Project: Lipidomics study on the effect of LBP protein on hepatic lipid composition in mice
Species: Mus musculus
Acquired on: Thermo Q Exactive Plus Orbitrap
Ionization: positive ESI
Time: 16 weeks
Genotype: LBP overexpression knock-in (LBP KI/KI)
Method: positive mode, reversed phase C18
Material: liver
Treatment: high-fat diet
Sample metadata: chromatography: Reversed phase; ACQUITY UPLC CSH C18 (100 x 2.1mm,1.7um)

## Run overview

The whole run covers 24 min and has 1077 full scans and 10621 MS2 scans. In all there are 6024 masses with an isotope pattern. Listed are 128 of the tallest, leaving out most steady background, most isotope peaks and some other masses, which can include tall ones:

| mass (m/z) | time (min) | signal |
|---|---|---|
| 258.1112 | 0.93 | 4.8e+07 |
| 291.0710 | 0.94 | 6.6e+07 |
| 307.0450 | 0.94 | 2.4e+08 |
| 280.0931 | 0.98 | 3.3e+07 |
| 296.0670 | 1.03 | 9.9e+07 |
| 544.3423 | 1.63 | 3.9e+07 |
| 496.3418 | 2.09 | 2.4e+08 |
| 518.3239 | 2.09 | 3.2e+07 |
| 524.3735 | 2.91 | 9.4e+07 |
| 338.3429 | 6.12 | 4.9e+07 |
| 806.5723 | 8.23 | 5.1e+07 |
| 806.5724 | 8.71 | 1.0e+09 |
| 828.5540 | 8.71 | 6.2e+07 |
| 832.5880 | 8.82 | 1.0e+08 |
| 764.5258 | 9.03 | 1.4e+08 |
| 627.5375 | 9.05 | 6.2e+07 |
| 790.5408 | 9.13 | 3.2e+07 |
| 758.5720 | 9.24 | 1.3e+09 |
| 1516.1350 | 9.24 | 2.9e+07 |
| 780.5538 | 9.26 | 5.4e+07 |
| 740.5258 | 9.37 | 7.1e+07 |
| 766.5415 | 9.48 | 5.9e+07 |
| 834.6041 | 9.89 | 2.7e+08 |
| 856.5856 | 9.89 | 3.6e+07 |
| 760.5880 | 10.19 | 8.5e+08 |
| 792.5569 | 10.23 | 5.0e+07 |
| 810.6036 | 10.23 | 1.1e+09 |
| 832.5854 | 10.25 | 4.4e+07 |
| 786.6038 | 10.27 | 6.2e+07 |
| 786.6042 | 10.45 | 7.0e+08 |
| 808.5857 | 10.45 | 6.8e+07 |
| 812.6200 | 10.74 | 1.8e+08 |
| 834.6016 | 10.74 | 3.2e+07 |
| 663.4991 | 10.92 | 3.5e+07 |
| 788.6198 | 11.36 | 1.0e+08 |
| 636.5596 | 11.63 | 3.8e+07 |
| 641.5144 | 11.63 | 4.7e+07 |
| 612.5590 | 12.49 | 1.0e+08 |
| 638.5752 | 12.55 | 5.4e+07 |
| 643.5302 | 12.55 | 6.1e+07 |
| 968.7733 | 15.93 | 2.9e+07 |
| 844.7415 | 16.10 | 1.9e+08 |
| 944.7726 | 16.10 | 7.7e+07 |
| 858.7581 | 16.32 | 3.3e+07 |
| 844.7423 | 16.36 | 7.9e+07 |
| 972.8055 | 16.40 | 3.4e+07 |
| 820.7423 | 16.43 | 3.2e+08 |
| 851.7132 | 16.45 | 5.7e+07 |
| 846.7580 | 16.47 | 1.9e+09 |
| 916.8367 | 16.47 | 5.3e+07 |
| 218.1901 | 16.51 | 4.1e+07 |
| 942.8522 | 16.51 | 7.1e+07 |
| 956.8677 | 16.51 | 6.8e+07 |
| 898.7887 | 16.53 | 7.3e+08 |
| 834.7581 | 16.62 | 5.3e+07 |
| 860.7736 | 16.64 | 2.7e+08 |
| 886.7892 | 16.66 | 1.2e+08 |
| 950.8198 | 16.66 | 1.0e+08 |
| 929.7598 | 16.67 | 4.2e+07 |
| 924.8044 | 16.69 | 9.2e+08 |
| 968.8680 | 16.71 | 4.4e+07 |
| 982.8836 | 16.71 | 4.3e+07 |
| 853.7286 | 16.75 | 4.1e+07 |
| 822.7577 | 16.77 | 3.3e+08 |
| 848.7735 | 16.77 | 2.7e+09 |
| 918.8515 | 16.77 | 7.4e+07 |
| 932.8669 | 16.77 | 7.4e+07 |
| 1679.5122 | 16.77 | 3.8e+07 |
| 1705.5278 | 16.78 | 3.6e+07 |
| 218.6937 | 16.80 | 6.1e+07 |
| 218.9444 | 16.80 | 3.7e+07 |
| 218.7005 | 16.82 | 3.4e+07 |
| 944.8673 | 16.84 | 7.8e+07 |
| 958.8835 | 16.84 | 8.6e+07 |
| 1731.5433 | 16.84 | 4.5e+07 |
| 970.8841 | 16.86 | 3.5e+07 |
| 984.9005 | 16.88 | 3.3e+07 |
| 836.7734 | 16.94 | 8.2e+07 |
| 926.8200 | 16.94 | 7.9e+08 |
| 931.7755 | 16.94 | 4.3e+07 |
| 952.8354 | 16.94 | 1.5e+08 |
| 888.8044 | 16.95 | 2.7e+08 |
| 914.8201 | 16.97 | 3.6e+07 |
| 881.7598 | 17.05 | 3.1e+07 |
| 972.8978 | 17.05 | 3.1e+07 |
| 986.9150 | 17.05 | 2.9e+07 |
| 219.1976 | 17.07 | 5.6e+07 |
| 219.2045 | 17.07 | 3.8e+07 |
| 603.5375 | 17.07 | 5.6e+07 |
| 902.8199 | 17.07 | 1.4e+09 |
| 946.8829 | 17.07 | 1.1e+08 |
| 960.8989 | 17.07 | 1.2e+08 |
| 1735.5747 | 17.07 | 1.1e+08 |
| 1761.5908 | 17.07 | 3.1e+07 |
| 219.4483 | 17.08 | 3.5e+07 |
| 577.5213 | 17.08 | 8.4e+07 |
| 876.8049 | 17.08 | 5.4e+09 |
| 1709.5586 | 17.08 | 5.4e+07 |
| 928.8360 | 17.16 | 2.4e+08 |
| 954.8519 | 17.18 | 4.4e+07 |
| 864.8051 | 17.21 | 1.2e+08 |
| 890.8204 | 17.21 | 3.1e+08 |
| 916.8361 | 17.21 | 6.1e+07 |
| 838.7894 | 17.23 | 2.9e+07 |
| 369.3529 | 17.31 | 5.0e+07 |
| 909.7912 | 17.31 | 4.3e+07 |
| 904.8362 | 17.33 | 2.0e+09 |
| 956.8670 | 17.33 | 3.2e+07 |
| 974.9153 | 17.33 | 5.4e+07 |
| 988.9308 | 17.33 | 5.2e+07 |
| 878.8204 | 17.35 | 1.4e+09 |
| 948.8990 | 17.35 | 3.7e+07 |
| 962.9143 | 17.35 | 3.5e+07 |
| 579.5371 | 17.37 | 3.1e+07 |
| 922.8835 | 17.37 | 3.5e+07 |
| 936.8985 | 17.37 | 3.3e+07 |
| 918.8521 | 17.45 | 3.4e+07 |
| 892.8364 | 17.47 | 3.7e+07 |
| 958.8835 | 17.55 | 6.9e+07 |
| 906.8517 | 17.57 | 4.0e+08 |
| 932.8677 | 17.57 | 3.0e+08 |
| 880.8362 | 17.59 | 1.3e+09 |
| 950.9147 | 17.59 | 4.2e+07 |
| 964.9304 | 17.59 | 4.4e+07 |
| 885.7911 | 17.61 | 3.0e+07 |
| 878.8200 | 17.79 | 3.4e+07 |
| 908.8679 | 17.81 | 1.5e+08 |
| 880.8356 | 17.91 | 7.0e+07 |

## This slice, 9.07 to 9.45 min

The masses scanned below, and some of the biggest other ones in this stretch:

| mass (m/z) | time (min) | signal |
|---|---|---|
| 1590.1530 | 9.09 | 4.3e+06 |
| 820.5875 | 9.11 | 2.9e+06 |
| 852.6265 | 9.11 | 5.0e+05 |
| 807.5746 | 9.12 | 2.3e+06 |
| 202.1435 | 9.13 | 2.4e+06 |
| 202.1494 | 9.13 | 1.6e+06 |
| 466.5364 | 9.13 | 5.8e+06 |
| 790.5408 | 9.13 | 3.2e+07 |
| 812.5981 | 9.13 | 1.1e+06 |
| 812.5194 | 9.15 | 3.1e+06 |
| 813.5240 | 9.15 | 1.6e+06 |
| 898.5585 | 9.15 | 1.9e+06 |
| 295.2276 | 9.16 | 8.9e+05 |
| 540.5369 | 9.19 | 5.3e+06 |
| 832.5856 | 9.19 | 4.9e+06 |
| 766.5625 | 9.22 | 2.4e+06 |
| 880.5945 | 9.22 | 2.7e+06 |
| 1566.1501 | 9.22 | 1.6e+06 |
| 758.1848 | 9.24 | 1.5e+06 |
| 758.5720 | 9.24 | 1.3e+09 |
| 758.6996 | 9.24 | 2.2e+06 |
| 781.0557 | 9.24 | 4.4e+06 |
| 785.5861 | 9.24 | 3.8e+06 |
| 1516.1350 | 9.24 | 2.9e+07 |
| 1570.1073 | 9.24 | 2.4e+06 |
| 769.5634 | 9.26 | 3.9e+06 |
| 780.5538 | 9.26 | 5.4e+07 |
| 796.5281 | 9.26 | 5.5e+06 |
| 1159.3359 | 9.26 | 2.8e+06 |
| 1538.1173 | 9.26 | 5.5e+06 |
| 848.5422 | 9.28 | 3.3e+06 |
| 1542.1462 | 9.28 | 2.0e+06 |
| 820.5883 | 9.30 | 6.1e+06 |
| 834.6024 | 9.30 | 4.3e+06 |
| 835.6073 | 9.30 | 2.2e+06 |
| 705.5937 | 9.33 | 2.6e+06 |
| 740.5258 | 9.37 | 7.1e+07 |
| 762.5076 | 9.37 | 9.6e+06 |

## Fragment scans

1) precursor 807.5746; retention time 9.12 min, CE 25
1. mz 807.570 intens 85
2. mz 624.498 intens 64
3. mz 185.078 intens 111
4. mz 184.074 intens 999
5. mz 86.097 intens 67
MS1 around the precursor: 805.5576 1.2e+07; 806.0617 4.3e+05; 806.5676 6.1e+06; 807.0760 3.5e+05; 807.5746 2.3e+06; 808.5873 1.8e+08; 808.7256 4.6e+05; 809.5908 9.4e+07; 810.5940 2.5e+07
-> Likely the lipid PC 38:6 (C46H80NO8P, [M+H]+). What was isolated is the M+1 isotope of that ion.

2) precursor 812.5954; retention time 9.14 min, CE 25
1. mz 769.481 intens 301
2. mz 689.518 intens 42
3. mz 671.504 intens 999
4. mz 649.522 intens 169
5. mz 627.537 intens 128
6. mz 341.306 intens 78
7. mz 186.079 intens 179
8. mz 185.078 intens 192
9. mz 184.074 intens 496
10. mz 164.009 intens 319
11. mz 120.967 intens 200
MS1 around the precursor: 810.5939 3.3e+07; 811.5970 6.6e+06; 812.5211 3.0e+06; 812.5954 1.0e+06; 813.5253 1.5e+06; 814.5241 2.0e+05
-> Ion formula probably C49H83NO6P+. The spectrum may be mixed.

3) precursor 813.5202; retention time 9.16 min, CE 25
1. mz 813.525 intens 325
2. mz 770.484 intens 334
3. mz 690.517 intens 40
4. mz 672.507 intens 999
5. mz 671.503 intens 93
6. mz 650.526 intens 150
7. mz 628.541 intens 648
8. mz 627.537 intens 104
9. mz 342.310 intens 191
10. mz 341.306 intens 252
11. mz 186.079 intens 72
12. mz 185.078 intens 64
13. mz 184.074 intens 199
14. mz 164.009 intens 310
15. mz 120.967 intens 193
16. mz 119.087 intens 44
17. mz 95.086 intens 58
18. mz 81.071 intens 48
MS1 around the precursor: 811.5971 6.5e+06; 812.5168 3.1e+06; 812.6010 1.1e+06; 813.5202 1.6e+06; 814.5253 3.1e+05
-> Ion formula probably C46H79KO7P+. Another ion of the same compound would help confirm this.
Assigned peaks:
  81.071: C6H9+
  95.086: C7H11+
  119.087: C9H11+
  813.525: C46H79KO7P+ (precursor)

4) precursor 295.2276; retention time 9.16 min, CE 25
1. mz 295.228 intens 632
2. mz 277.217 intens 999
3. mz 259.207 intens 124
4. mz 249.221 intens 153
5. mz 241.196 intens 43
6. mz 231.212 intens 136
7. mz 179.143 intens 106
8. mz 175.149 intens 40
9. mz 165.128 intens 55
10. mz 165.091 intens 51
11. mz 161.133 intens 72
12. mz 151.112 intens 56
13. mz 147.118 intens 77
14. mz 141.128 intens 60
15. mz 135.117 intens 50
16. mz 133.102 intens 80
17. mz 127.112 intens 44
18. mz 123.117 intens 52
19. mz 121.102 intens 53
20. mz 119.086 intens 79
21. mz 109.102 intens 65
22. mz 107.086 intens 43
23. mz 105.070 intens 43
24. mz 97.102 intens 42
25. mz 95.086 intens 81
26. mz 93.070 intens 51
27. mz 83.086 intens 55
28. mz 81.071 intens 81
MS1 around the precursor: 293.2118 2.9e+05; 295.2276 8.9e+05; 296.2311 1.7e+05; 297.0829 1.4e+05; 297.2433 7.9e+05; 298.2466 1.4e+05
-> Ion C18H31O3+, likely [M+H]+ of C18H30O3; structure open.

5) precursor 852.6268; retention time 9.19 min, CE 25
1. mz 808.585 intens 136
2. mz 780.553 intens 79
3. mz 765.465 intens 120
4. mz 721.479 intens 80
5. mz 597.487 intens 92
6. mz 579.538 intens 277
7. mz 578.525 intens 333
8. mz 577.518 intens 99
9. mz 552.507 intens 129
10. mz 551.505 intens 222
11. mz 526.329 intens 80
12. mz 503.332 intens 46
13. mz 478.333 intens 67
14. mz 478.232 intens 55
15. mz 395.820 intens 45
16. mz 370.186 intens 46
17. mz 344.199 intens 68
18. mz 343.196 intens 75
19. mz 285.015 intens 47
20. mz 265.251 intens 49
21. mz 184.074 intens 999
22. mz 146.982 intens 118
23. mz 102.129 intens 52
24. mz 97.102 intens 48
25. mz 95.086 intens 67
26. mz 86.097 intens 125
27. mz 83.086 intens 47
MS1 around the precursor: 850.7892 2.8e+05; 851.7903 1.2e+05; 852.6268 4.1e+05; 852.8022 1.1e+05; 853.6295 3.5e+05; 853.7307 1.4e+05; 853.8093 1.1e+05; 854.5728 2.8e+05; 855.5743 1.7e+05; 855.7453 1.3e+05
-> Low-mass fragments fit 102.129 C6H16N+, 95.086 C7H11+, 86.097 C5H12N+.

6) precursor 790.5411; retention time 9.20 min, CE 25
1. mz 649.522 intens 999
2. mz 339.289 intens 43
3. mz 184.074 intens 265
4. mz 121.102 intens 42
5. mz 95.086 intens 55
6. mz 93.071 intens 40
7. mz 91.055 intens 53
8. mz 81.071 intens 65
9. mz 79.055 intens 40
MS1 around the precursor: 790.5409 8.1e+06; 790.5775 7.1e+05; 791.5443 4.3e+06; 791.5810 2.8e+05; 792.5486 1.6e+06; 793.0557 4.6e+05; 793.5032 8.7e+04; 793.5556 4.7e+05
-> The ion is C45H77NO8P+.

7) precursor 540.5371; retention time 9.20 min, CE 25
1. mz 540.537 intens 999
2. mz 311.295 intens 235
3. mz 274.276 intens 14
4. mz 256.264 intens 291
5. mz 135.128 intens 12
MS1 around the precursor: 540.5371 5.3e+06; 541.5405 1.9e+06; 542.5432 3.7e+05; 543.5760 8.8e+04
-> The ion is C34H70NO3+. A better scan would help confirm this.

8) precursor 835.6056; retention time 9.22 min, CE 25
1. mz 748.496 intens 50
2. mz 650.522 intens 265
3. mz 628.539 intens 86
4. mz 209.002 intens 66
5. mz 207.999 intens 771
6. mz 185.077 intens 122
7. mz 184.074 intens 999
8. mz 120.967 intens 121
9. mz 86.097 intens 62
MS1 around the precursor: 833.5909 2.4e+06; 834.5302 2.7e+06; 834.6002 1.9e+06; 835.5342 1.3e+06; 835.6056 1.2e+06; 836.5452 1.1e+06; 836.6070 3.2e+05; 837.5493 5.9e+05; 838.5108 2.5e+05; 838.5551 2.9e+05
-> Likely the lipid PC 40:6 (C48H84NO8P, [M+H]+). What was isolated is the M+1 isotope of that ion. The spectrum may be mixed.

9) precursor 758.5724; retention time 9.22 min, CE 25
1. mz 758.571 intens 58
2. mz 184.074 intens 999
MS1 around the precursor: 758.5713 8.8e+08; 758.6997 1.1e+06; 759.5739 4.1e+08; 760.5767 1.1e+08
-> The ion is C42H81NO8P+.

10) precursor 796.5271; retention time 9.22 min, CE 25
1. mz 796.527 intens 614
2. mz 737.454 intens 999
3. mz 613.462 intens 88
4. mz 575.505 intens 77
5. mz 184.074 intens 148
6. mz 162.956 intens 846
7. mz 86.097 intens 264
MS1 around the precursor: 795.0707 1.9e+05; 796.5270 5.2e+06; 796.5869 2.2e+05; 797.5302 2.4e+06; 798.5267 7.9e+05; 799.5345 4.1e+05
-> Appears at about the same time as scan 9, and the two masses fit one molecule, C42H80NO8P, as [M+H]+ there and [M+K]+ here. That would make the ion C42H80KNO8P+.
Assigned peaks:
  86.097: C5H12N+
  162.956: C2H5KO4P+
  184.074: C5H15NO4P+
  796.527: C42H80KNO8P+ (precursor)

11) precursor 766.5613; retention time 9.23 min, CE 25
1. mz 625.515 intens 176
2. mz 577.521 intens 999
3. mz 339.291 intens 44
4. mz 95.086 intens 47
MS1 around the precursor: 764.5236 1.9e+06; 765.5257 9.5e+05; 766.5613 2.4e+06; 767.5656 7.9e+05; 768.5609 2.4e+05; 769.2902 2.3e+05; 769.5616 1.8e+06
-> Level 3: PG 34:1 | C40H77O10P | [M+NH4]+.
Assigned peaks:
  95.086: C7H11+
  339.291: C21H39O3+

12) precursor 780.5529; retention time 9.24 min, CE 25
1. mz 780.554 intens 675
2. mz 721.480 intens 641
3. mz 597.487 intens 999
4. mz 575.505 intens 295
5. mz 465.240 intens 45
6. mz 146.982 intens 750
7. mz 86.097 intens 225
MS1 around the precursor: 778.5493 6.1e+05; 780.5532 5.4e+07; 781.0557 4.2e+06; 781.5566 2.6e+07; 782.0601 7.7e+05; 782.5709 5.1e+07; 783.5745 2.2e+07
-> Appears at about the same time as scan 9, and the two masses fit one molecule, C42H80NO8P, as [M+H]+ there and [M+Na]+ here. So this ion is probably C42H80NNaO8P+.

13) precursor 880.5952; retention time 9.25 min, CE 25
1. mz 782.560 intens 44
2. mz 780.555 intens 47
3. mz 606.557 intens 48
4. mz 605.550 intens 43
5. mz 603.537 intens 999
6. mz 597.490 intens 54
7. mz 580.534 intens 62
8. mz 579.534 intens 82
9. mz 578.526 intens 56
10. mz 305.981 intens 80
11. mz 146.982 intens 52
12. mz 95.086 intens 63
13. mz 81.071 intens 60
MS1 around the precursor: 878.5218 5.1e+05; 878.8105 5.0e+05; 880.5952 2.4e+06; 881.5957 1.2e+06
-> Ion C45H87NO13P+, likely [M+NH4]+ of C45H83O13P; structure open.
Assigned peaks:
  81.071: C6H9+
  95.086: C7H11+
  580.534: C36H70NO4+
  597.490: C32H70O7P+
  603.537: C39H71O4+
  782.560: C40H81NO11P+ (C5H6O2 lost)

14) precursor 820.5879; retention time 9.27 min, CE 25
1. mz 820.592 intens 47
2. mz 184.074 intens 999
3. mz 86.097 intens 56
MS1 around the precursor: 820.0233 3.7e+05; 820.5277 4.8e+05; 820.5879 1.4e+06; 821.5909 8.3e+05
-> The ion is C47H83NO8P+.
Assigned peaks:
  86.097: C5H12N+
  184.074: C5H15NO4P+
  820.592: C47H83NO8P+ (precursor)

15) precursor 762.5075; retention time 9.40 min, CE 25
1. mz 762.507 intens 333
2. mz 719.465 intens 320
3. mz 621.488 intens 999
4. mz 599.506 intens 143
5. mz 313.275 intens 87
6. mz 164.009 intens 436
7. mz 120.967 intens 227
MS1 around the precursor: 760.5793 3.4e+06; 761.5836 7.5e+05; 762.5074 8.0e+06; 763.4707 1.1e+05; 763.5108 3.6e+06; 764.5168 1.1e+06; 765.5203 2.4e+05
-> Ion C41H74NNaO8P+, likely [M+Na]+ of C41H74NO8P; structure open.
Assigned peaks:
  164.009: C2H8NNaO4P+
  621.488: C39H66NaO4+
  762.507: C41H74NNaO8P+ (precursor)

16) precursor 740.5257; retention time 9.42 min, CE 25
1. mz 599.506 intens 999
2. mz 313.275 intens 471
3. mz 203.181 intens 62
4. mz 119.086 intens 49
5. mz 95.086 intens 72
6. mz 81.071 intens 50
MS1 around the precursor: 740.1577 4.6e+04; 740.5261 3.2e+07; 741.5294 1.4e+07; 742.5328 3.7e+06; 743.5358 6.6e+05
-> Appears at about the same time as scan 15, and the two masses fit one molecule, C41H74NO8P, as [M+Na]+ there and [M+H]+ here. PE 36:4, C41H74NO8P, [M+H]+; phosphatidylethanolamine by its class-specific fragments.
Assigned peaks:
  81.071: C6H9+
  95.086: C7H11+
  119.086: C9H11+
  203.181: C15H23+
  599.506: C39H67O4+

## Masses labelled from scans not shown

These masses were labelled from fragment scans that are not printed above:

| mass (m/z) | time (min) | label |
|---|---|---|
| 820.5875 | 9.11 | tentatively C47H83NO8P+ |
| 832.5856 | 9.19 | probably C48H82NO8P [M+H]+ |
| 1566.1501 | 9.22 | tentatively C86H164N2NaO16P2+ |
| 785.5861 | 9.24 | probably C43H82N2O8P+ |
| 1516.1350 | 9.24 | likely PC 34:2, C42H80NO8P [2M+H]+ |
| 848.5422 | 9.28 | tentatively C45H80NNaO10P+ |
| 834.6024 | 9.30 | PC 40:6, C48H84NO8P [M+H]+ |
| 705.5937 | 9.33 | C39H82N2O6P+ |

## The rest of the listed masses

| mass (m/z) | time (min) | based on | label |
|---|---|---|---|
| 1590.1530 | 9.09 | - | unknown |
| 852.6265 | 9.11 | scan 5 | unknown |
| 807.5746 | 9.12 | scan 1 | perhaps an isotope peak of C46H81NO8P+ |
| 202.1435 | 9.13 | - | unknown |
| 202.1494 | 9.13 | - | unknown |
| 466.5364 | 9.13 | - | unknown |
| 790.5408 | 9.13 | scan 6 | probably C45H77NO8P+ |
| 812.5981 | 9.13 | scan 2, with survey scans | probably an isotope peak of 808.5876, and not the ion that its scan alone suggests |
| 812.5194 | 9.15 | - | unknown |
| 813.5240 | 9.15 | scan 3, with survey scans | probably an isotope peak of 812.5194, and not the ion that its scan alone suggests |
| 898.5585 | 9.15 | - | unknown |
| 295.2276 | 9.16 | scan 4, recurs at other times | probably C18H30O3 [M+H]+ (perhaps background, or a peak's tail) |
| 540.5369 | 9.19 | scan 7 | probably C34H70NO3+ |
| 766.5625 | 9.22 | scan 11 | PG 34:1 or its isomer BMP, C40H77O10P [M+NH4]+ |
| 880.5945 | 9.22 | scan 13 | probably C45H83O13P [M+NH4]+ |
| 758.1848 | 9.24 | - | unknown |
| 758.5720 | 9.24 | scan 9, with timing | probably [M+H]+ of the molecule that gives 1516.1350 (likely PC 34:2) |
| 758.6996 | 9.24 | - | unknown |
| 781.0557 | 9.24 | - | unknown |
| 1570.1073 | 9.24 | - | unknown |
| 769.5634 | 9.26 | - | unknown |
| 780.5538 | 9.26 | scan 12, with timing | probably [M+Na]+ of the molecule that gives 1516.1350 (likely PC 34:2) |
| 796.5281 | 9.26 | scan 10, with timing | probably [M+K]+ of the molecule that gives 1516.1350 (likely PC 34:2) |
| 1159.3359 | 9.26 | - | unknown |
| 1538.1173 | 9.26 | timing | probably [2M+Na]+ of the molecule that gives 1516.1350 (likely PC 34:2) |
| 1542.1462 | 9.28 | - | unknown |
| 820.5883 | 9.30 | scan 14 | C47H83NO8P+ |
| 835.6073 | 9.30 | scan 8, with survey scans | probably an isotope peak of 834.6024 |
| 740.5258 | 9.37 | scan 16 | PE 36:4, C41H74NO8P [M+H]+ |
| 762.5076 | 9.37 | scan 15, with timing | probably [M+Na]+ of the molecule that gives 740.5258 (PE 36:4) |

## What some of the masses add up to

- At 9.24 min, 5 masses probably come from one molecule, likely PC 34:2 (C42H80NO8P): 1516.1350 [2M+H]+, 758.5720 [M+H]+, 780.5538 [M+Na]+, 796.5281 [M+K]+ and 1538.1173 [2M+Na]+.
- At 9.37 min, 2 masses probably come from one molecule, PE 36:4 (C41H74NO8P): 740.5258 [M+H]+ and 762.5076 [M+Na]+.